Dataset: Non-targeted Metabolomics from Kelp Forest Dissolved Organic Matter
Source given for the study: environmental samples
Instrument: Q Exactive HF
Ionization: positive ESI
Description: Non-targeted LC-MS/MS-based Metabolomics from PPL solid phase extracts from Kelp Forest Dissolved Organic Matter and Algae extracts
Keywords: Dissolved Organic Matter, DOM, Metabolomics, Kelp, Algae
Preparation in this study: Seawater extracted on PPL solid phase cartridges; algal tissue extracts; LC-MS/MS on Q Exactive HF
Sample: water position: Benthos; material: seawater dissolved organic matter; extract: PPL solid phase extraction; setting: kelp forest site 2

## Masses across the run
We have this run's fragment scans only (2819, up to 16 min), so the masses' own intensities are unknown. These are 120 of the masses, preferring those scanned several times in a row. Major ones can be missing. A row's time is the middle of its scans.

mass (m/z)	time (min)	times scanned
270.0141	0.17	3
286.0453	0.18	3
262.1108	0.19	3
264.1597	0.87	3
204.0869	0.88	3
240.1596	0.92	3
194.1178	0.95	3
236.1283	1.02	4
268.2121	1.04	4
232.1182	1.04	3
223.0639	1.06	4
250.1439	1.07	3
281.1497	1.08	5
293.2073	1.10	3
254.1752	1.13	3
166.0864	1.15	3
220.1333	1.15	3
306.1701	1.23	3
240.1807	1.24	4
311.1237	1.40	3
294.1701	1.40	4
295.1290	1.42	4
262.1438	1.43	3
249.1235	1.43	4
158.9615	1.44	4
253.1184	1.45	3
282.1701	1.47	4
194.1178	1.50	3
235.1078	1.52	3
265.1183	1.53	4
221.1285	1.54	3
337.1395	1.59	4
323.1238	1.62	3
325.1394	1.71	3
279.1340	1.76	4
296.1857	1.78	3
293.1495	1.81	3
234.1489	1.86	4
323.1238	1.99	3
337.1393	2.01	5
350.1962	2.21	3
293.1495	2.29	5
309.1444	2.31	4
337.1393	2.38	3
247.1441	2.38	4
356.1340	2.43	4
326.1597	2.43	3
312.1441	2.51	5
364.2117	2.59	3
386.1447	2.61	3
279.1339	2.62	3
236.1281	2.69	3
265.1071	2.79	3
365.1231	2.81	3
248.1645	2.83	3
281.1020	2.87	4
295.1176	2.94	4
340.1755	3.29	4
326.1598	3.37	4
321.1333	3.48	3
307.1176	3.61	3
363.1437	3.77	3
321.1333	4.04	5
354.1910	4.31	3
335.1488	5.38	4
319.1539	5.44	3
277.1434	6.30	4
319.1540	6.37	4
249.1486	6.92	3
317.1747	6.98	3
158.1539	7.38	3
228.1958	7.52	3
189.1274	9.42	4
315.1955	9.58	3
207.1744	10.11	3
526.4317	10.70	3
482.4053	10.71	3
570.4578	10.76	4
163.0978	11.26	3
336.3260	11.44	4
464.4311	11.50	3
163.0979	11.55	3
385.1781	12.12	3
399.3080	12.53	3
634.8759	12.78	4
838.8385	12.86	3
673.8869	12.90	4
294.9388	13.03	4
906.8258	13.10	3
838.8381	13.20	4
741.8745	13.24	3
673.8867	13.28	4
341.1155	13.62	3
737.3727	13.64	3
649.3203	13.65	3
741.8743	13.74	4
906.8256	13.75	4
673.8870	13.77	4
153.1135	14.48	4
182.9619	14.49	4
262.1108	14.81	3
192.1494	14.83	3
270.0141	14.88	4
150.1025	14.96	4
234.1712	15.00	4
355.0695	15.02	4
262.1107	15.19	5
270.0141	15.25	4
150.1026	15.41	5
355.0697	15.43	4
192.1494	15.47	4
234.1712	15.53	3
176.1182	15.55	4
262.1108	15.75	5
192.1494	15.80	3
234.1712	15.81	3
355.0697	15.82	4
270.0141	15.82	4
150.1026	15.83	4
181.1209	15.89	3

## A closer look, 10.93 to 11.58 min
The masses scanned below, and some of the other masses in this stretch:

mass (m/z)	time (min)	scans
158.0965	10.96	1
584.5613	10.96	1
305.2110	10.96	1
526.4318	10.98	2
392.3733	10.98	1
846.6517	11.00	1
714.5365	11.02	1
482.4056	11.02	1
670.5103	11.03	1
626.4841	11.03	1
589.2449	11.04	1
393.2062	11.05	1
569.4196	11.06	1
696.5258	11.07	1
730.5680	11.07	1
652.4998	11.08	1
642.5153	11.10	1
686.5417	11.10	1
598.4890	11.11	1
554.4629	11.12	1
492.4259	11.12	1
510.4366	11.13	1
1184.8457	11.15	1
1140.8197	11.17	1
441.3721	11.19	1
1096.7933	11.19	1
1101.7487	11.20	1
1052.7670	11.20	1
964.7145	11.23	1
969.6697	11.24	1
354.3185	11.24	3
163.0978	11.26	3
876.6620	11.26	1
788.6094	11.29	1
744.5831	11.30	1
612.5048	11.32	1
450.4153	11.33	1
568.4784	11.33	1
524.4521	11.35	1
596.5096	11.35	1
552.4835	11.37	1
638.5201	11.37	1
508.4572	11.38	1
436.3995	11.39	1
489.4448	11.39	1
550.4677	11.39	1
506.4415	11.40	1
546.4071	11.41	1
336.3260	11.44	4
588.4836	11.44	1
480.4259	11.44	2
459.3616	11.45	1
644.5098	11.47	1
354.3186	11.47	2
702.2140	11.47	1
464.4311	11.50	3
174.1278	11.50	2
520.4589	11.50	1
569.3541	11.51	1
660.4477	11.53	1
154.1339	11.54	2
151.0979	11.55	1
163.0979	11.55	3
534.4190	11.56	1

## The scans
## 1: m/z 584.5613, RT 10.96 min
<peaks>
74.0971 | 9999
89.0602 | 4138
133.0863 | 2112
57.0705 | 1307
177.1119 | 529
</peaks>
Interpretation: Best ion formula, uncertain: C36H74NO4+.
Peaks:
- 57.0705 C4H9+

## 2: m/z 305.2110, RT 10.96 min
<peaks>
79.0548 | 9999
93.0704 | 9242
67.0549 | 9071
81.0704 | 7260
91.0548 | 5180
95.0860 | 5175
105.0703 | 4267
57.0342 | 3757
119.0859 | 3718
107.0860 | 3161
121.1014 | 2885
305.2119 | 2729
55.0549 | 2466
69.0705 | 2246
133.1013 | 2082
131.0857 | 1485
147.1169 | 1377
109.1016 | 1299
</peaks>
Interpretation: Composition C19H29O3+; not identified further.
Peaks:
- 55.0549 C4H7+
- 57.0342 C3H5O+
- 67.0549 C5H7+
- 69.0705 C5H9+
- 79.0548 C6H7+
- 81.0704 C6H9+
- 91.0548 C7H7+
- 93.0704 C7H9+
- 95.0860 C7H11+
- 105.0703 C8H9+
- 107.0860 C8H11+
- 109.1016 C8H13+
- 119.0859 C9H11+
- 121.1014 C9H13+
- 131.0857 C10H11+
- 133.1013 C10H13+
- 147.1169 C11H15+
- 305.2119 precursor

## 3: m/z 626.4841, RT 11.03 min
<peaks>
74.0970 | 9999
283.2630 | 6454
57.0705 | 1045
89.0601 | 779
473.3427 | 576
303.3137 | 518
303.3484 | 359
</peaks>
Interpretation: Composition C32H68NO10+; not identified further.
Peaks:
- 57.0705 C4H9+
- 89.0601 C4H9O2+
- 283.2630 C18H35O2+

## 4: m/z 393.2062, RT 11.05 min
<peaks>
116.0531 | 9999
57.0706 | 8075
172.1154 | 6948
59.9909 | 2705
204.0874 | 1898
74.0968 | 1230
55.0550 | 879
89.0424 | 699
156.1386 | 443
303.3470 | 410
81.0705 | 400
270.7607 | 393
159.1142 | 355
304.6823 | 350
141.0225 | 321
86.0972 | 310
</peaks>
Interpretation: C18H37N2OS3+; most likely C18H36N2OS3 as [M+H]+. No structure assigned.
Peaks:
- 55.0550 C4H7+
- 57.0706 C4H9+
- 59.9909 CH2NS+
- 74.0968 C4H12N+
- 81.0705 C6H9+
- 89.0424 C4H9S+
- 116.0531 C5H10NS+
- 156.1386 C9H18NO+
- 172.1154 C9H18NS+
- 204.0874 C9H18NS2+
Possible structures for C18H36N2OS3 [M+H]+ (probability):
- 0.16 CCCCN(CCCC)C(=O)SSC(=S)N(CCCC)CCCC (in silico)
- 0.03 CCCCN(CCCC)C(=S)S(=O)C(=S)N(CCCC)CCCC (in silico)
- 0.81 other

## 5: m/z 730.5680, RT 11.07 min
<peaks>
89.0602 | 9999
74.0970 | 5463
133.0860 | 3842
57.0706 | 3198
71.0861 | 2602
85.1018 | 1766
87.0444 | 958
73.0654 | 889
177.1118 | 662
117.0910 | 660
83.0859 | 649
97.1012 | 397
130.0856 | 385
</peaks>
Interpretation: Composition C37H80NO12+; not identified further.
Peaks:
- 57.0706 C4H9+
- 71.0861 C5H11+
- 73.0654 C4H9O+
- 83.0859 C6H11+
- 85.1018 C6H13+
- 87.0444 C4H7O2+
- 89.0602 C4H9O2+
- 117.0910 C6H13O2+
- 133.0860 C6H13O3+
- 177.1118 C8H17O4+

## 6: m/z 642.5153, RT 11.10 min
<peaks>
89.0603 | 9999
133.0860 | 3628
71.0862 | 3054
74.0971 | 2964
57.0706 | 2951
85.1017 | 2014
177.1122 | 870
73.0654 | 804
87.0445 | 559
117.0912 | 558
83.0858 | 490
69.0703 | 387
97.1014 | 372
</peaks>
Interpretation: Composition C33H72NO10+; not identified further. Class: Organooxygen compounds.
Peaks:
- 57.0706 C4H9+
- 71.0862 C5H11+
- 73.0654 C4H9O+
- 83.0858 C6H11+
- 85.1017 C6H13+
- 87.0445 C4H7O2+
- 89.0603 C4H9O2+
- 117.0912 C6H13O2+
- 133.0860 C6H13O3+
- 177.1122 C8H17O4+

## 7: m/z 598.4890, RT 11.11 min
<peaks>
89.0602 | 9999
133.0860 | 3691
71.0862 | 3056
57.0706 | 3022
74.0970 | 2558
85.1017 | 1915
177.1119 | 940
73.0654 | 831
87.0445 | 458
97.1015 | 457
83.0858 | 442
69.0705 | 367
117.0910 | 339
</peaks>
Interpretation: Composition C31H68NO9+; not identified further.
Peaks:
- 57.0706 C4H9+
- 71.0862 C5H11+
- 73.0654 C4H9O+
- 83.0858 C6H11+
- 85.1017 C6H13+
- 87.0445 C4H7O2+
- 97.1015 C7H13+

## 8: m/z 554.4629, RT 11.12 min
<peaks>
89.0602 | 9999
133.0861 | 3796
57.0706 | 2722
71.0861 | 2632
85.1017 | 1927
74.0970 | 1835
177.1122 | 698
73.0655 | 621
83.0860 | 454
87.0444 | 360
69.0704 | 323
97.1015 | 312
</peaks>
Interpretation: [M+NH4]+ of C29H60O8; a weak lead is CCCCCCCCCCCCCCCOCCOCCOCCOCCOCCOCCOCCO or something close to it. Class: Organooxygen compounds.
Peaks:
- 57.0706 C4H9+
- 71.0861 C5H11+
- 73.0655 C4H9O+
- 83.0860 C6H11+
- 85.1017 C6H13+

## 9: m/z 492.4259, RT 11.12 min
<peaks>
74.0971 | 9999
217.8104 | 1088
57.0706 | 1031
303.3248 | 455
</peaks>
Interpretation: Composition C27H58NO6+; not identified further. Another ion of the same compound would help confirm this.
Peaks:
- 57.0706 C4H9+
- 74.0971 C4H12N+

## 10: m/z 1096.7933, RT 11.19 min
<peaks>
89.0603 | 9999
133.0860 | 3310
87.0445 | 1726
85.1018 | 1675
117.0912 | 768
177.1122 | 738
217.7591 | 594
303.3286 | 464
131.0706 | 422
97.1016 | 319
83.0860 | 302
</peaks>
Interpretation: [M+NH4]+ of C54H110O20; a weak lead is CCCCCCCCCCCCCCCCOCCOCCOCCOCCOCCOCCOCCOCCOCCOCCOCCOCCOCCOCCOCCOCCOCCOCCOCCO or something close to it.
Peaks:
- 85.1018 C6H13+
- 87.0445 C4H7O2+
- 89.0603 C4H9O2+
- 117.0912 C6H13O2+
- 131.0706 C6H11O3+
- 133.0860 C6H13O3+
- 177.1122 C8H17O4+
Possible structures for C54H110O20 [M+NH4]+ (probability):
- 0.36 CCCCCCCCCCCCCCCCOCCOCCOCCOCCOCCOCCOCCOCCOCCOCCOCCOCCOCCOCCOCCOCCOCCOCCOCCO
- 0.64 other

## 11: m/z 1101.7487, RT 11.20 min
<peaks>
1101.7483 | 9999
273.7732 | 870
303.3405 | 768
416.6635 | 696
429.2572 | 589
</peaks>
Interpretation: Comes out with scan 10, and together they fit one molecule, C54H110O20, as [M+NH4]+ there and [M+Na]+ here. The ion is then C54H110NaO20+.

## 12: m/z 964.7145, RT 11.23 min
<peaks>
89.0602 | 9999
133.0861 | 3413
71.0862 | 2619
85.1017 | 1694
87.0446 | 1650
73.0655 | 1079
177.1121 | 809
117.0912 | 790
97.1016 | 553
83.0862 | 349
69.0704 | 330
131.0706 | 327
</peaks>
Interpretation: C48H102NO17+; most likely C48H98O17 as [M+NH4]+. No structure assigned.
Peaks:
- 71.0862 C5H11+
- 73.0655 C4H9O+
- 85.1017 C6H13+
- 87.0446 C4H7O2+
- 89.0602 C4H9O2+
- 97.1016 C7H13+
- 117.0912 C6H13O2+
- 133.0861 C6H13O3+
- 177.1121 C8H17O4+

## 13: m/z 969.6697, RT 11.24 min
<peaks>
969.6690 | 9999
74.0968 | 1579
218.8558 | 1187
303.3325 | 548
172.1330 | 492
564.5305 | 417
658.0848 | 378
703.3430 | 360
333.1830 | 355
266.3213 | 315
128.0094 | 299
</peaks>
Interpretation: Elutes with scan 12, and together they fit one molecule, C48H98O17, as [M+NH4]+ there and [M+Na]+ here. The ion is then C48H98NaO17+.

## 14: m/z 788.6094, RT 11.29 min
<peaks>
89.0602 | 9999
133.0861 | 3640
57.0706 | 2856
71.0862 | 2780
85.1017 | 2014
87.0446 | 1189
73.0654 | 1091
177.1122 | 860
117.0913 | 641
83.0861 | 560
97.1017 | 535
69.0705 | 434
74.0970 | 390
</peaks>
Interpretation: C40H86NO13+; most likely C40H82O13 as [M+NH4]+. No structure assigned.
Peaks:
- 57.0706 C4H9+
- 69.0705 C5H9+
- 71.0862 C5H11+
- 73.0654 C4H9O+
- 83.0861 C6H11+
- 85.1017 C6H13+
- 87.0446 C4H7O2+
- 89.0602 C4H9O2+
- 97.1017 C7H13+
- 117.0913 C6H13O2+
- 133.0861 C6H13O3+
- 177.1122 C8H17O4+

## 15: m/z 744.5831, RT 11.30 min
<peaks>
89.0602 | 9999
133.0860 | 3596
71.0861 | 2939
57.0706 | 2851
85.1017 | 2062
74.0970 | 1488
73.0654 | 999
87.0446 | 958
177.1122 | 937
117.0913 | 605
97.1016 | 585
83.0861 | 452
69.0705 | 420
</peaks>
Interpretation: C38H82NO12+; most likely C38H78O12 as [M+NH4]+. No structure assigned.
Peaks:
- 57.0706 C4H9+
- 69.0705 C5H9+
- 71.0861 C5H11+
- 73.0654 C4H9O+
- 83.0861 C6H11+
- 85.1017 C6H13+
- 87.0446 C4H7O2+
- 89.0602 C4H9O2+
- 97.1016 C7H13+
- 117.0913 C6H13O2+
- 133.0860 C6H13O3+
- 177.1122 C8H17O4+
Possible structures for C38H78O12 [M+NH4]+ (probability):
- 0.44 CCCCCCCCCCCCCCCCOCCOCCOCCOCCOCCOCCOCCOCCOCCOCCOCCO
- 0.56 other

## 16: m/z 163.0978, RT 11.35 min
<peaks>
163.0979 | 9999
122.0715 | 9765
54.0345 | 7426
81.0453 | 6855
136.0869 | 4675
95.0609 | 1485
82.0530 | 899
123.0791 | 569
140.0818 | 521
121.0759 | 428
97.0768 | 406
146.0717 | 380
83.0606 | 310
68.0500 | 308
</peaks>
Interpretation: Composition C8H11N4+; not identified further.
Peaks:
- 54.0345 C3H4N+
- 81.0453 C4H5N2+ (loss of C4H6N2)
- 95.0609 C5H7N2+ (loss of C3H4N2)
- 97.0768 C5H9N2+ (loss of C3H2N2)
- 121.0759 C7H9N2+ (loss of CH2N2)
- 122.0715 C6H8N3+ (loss of C2H3N)
- 136.0869 C7H10N3+ (loss of HCN)
- 163.0979 precursor

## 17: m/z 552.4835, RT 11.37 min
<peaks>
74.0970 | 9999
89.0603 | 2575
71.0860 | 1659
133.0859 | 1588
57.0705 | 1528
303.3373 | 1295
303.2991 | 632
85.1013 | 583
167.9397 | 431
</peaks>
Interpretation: Composition C30H66NO7+; not identified further.
Peaks:
- 57.0705 C4H9+
- 71.0860 C5H11+
- 85.1013 C6H13+

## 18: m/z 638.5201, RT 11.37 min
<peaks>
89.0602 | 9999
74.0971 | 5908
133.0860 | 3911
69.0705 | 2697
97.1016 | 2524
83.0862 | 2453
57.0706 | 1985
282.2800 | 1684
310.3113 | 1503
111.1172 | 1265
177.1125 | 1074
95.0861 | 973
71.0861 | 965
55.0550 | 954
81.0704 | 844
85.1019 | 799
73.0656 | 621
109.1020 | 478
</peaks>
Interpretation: Composition C34H72NO9+; not identified further.
Peaks:
- 55.0550 C4H7+
- 57.0706 C4H9+
- 69.0705 C5H9+
- 71.0861 C5H11+
- 73.0656 C4H9O+
- 81.0704 C6H9+
- 83.0862 C6H11+
- 85.1019 C6H13+
- 95.0861 C7H11+
- 97.1016 C7H13+
- 109.1020 C8H13+
- 111.1172 C8H15+
- 282.2800 C18H36NO+
- 310.3113 C20H40NO+

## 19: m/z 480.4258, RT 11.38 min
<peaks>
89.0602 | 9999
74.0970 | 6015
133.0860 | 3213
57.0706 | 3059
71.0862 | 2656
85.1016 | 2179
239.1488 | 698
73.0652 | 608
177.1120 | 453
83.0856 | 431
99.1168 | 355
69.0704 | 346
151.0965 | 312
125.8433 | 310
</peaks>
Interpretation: Composition C26H58NO6+; not identified further.
Peaks:
- 57.0706 C4H9+
- 71.0862 C5H11+
- 73.0652 C4H9O+
- 83.0856 C6H11+
- 85.1016 C6H13+
- 239.1488 C10H23O6+

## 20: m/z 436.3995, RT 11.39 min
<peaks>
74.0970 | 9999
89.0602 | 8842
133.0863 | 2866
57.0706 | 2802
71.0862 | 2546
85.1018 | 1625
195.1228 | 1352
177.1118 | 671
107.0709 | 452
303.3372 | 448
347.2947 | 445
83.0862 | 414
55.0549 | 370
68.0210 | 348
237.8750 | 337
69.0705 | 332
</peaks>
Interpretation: Composition C24H54NO5+; not identified further.
Peaks:
- 57.0706 C4H9+
- 71.0862 C5H11+
- 83.0862 C6H11+
- 85.1018 C6H13+
- 107.0709 C4H11O3+
- 195.1228 C8H19O5+

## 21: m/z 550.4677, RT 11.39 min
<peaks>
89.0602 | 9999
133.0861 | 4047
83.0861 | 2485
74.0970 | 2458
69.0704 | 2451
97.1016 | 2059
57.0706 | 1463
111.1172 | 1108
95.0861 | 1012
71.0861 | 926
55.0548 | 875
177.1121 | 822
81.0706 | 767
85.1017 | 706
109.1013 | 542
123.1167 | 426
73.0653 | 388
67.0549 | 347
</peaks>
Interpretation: Composition C30H64NO7+; not identified further.
Peaks:
- 55.0548 C4H7+
- 57.0706 C4H9+
- 69.0704 C5H9+
- 71.0861 C5H11+
- 81.0706 C6H9+
- 83.0861 C6H11+
- 85.1017 C6H13+
- 95.0861 C7H11+
- 97.1016 C7H13+
- 109.1013 C8H13+
- 111.1172 C8H15+
- 123.1167 C9H15+

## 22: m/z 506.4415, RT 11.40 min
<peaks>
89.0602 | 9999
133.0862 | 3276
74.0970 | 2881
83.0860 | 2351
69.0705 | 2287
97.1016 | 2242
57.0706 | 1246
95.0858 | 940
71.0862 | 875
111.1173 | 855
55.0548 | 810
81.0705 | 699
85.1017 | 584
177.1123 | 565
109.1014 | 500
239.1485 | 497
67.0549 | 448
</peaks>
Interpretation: Composition C28H60NO6+; not identified further.
Peaks:
- 55.0548 C4H7+
- 57.0706 C4H9+
- 67.0549 C5H7+
- 69.0705 C5H9+
- 71.0862 C5H11+
- 81.0705 C6H9+
- 83.0860 C6H11+
- 85.1017 C6H13+
- 95.0858 C7H11+
- 97.1016 C7H13+
- 109.1014 C8H13+
- 111.1173 C8H15+

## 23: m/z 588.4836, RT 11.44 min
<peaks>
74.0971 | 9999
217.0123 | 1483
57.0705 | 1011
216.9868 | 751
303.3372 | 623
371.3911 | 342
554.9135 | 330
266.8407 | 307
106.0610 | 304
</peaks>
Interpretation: By mass alone: 74.0971 C4H12N+. Tentative formulas, best first: C33H66NO7+, score 0.33. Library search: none.

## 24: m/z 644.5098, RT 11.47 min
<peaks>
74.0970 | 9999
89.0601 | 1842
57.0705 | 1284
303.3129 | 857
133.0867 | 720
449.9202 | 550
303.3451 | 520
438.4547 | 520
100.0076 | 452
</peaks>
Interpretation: By mass alone: 133.0867 C6H13O3+, 89.0601 C4H9O2+, 74.0970 C4H12N+, 57.0705 C4H9+. Possible markers: 89.0601 (polyethylene glycol unit). Formula: undetermined. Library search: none.

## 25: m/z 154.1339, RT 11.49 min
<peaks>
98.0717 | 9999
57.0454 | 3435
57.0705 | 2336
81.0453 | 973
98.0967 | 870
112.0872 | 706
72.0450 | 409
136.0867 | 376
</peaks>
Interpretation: C8H16N3+; most likely C8H15N3 as [M+H]+. No structure assigned.
Peaks:
- 57.0454 C2H5N2+ (loss of C6H11N)
- 57.0705 C4H9+ (loss of C4H7N3)
- 81.0453 C4H5N2+ (loss of C4H11N)
- 98.0717 C4H8N3+ (loss of C4H8)
- 98.0967 C6H12N+ (loss of C2H4N2)
- 112.0872 C5H10N3+ (loss of C3H6)

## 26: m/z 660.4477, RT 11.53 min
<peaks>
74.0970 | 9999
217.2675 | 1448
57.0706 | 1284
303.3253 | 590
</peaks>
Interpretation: By mass alone: 74.0970 C4H12N+. Tentative formulas, best first: C38H62NO8+, score 0.30. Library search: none.

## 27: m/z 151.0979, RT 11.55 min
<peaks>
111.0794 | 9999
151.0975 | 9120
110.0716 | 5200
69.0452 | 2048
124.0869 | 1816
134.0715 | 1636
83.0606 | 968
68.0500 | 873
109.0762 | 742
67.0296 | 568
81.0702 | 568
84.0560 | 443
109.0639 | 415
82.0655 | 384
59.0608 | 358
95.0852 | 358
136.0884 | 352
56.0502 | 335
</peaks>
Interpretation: Composition C7H11N4+; not identified further.
Peaks:
- 67.0296 C3H3N2+ (loss of C4H8N2)
- 68.0500 C4H6N+ (loss of C3H5N3)
- 69.0452 C3H5N2+ (loss of C4H6N2)
- 83.0606 C4H7N2+ (loss of C3H4N2)
- 84.0560 C3H6N3+ (loss of C4H5N)
- 109.0762 C6H9N2+ (loss of CH2N2)
- 110.0716 C5H8N3+ (loss of C2H3N)
- 124.0869 C6H10N3+ (loss of HCN)
- 134.0715 C7H8N3+ (loss of NH3)
- 151.0975 precursor

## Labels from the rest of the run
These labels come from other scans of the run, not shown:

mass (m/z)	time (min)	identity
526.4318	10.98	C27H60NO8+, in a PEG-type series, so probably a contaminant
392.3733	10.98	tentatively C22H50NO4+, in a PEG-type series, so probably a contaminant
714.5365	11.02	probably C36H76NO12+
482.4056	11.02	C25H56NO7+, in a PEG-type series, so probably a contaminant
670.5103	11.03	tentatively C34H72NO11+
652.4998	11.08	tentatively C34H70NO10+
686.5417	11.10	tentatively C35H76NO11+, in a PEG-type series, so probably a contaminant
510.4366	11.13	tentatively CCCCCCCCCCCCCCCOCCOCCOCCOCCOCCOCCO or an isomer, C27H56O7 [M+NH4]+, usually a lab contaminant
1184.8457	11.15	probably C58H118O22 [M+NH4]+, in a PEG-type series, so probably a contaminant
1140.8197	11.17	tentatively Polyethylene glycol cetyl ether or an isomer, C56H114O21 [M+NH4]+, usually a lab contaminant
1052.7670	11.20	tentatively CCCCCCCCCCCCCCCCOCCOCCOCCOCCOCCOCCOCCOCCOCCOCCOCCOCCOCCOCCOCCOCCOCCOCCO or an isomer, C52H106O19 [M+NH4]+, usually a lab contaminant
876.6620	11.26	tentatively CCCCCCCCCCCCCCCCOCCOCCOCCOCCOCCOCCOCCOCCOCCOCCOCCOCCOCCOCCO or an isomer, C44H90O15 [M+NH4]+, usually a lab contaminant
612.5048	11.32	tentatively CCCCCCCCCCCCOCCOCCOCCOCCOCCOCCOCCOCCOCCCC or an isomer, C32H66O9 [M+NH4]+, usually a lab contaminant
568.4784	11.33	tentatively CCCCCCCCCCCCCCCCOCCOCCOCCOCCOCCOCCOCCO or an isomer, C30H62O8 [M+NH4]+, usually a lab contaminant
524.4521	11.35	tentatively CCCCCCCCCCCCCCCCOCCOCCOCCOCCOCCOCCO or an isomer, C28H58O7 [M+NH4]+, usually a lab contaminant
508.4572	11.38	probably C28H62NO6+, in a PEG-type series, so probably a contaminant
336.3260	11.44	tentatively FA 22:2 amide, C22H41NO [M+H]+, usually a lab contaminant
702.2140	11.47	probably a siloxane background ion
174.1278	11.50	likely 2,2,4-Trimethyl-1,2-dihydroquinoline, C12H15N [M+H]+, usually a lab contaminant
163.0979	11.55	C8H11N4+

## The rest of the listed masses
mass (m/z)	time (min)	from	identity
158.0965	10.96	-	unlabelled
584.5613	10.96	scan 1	tentatively C36H74NO4+
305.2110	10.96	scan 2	C19H29O3+
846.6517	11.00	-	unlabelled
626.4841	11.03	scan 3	C32H68NO10+
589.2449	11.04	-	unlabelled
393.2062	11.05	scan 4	probably C18H36N2OS3 [M+H]+
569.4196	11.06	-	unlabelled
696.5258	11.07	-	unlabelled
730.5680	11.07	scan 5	C37H80NO12+, in a PEG-type series, so probably a contaminant
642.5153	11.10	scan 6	C33H72NO10+, in a PEG-type series, so probably a contaminant
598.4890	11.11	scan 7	C31H68NO9+, in a PEG-type series, so probably a contaminant
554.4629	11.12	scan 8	tentatively CCCCCCCCCCCCCCCOCCOCCOCCOCCOCCOCCOCCO or an isomer, C29H60O8 [M+NH4]+, usually a lab contaminant
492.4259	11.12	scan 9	probably C27H58NO6+
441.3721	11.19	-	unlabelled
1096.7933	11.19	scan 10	tentatively CCCCCCCCCCCCCCCCOCCOCCOCCOCCOCCOCCOCCOCCOCCOCCOCCOCCOCCOCCOCCOCCOCCOCCOCCO or an isomer, C54H110O20 [M+NH4]+, usually a lab contaminant
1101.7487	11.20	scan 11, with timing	probably [M+Na]+ of the molecule that gives 1096.7933 (C54H110O20), usually a lab contaminant
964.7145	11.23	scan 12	probably C48H98O17 [M+NH4]+, in a PEG-type series, so probably a contaminant
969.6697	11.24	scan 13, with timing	probably [M+Na]+ of the molecule that gives 964.7145 (C48H98O17), in a PEG-type series, so probably a contaminant
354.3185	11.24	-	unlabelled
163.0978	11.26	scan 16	C8H11N4+
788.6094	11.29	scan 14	probably C40H82O13 [M+NH4]+, in a PEG-type series, so probably a contaminant
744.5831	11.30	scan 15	probably C38H78O12 [M+NH4]+, in a PEG-type series, so probably a contaminant
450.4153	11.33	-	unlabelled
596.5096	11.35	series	probably an ethoxylated polymer, one of a series with steps of C2H4O
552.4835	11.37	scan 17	C30H66NO7+, in a PEG-type series, so probably a contaminant
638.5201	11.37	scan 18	C34H72NO9+, in a PEG-type series, so probably a contaminant
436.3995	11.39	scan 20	C24H54NO5+, in a PEG-type series, so probably a contaminant
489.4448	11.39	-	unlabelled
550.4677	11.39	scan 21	C30H64NO7+, in a PEG-type series, so probably a contaminant
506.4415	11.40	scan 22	C28H60NO6+, in a PEG-type series, so probably a contaminant
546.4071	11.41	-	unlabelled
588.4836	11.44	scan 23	unlabelled
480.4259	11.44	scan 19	C26H58NO6+, in a PEG-type series, so probably a contaminant
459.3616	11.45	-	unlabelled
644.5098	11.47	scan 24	unlabelled
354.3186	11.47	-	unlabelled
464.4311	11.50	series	probably an ethoxylated polymer, one of a series with steps of C2H4O
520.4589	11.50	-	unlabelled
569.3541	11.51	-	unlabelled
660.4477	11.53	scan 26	unlabelled
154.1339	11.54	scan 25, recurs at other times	probably C8H15N3 [M+H]+ (perhaps background, or a peak's tail)
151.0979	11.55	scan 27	C7H11N4+
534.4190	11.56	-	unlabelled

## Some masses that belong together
- At 11.19 min, 2 masses probably come from one molecule, tentatively CCCCCCCCCCCCCCCCOCCOCCOCCOCCOCCOCCOCCOCCOCCOCCOCCOCCOCCOCCOCCOCCOCCOCCOCCO or an isomer (C54H110O20), usually a lab contaminant: 1096.7933 [M+NH4]+ and 1101.7487 [M+Na]+.
- At 11.23 min, 2 masses probably come from one molecule, C48H98O17, in a PEG-type series, so probably a contaminant: 964.7145 [M+NH4]+ and 969.6697 [M+Na]+.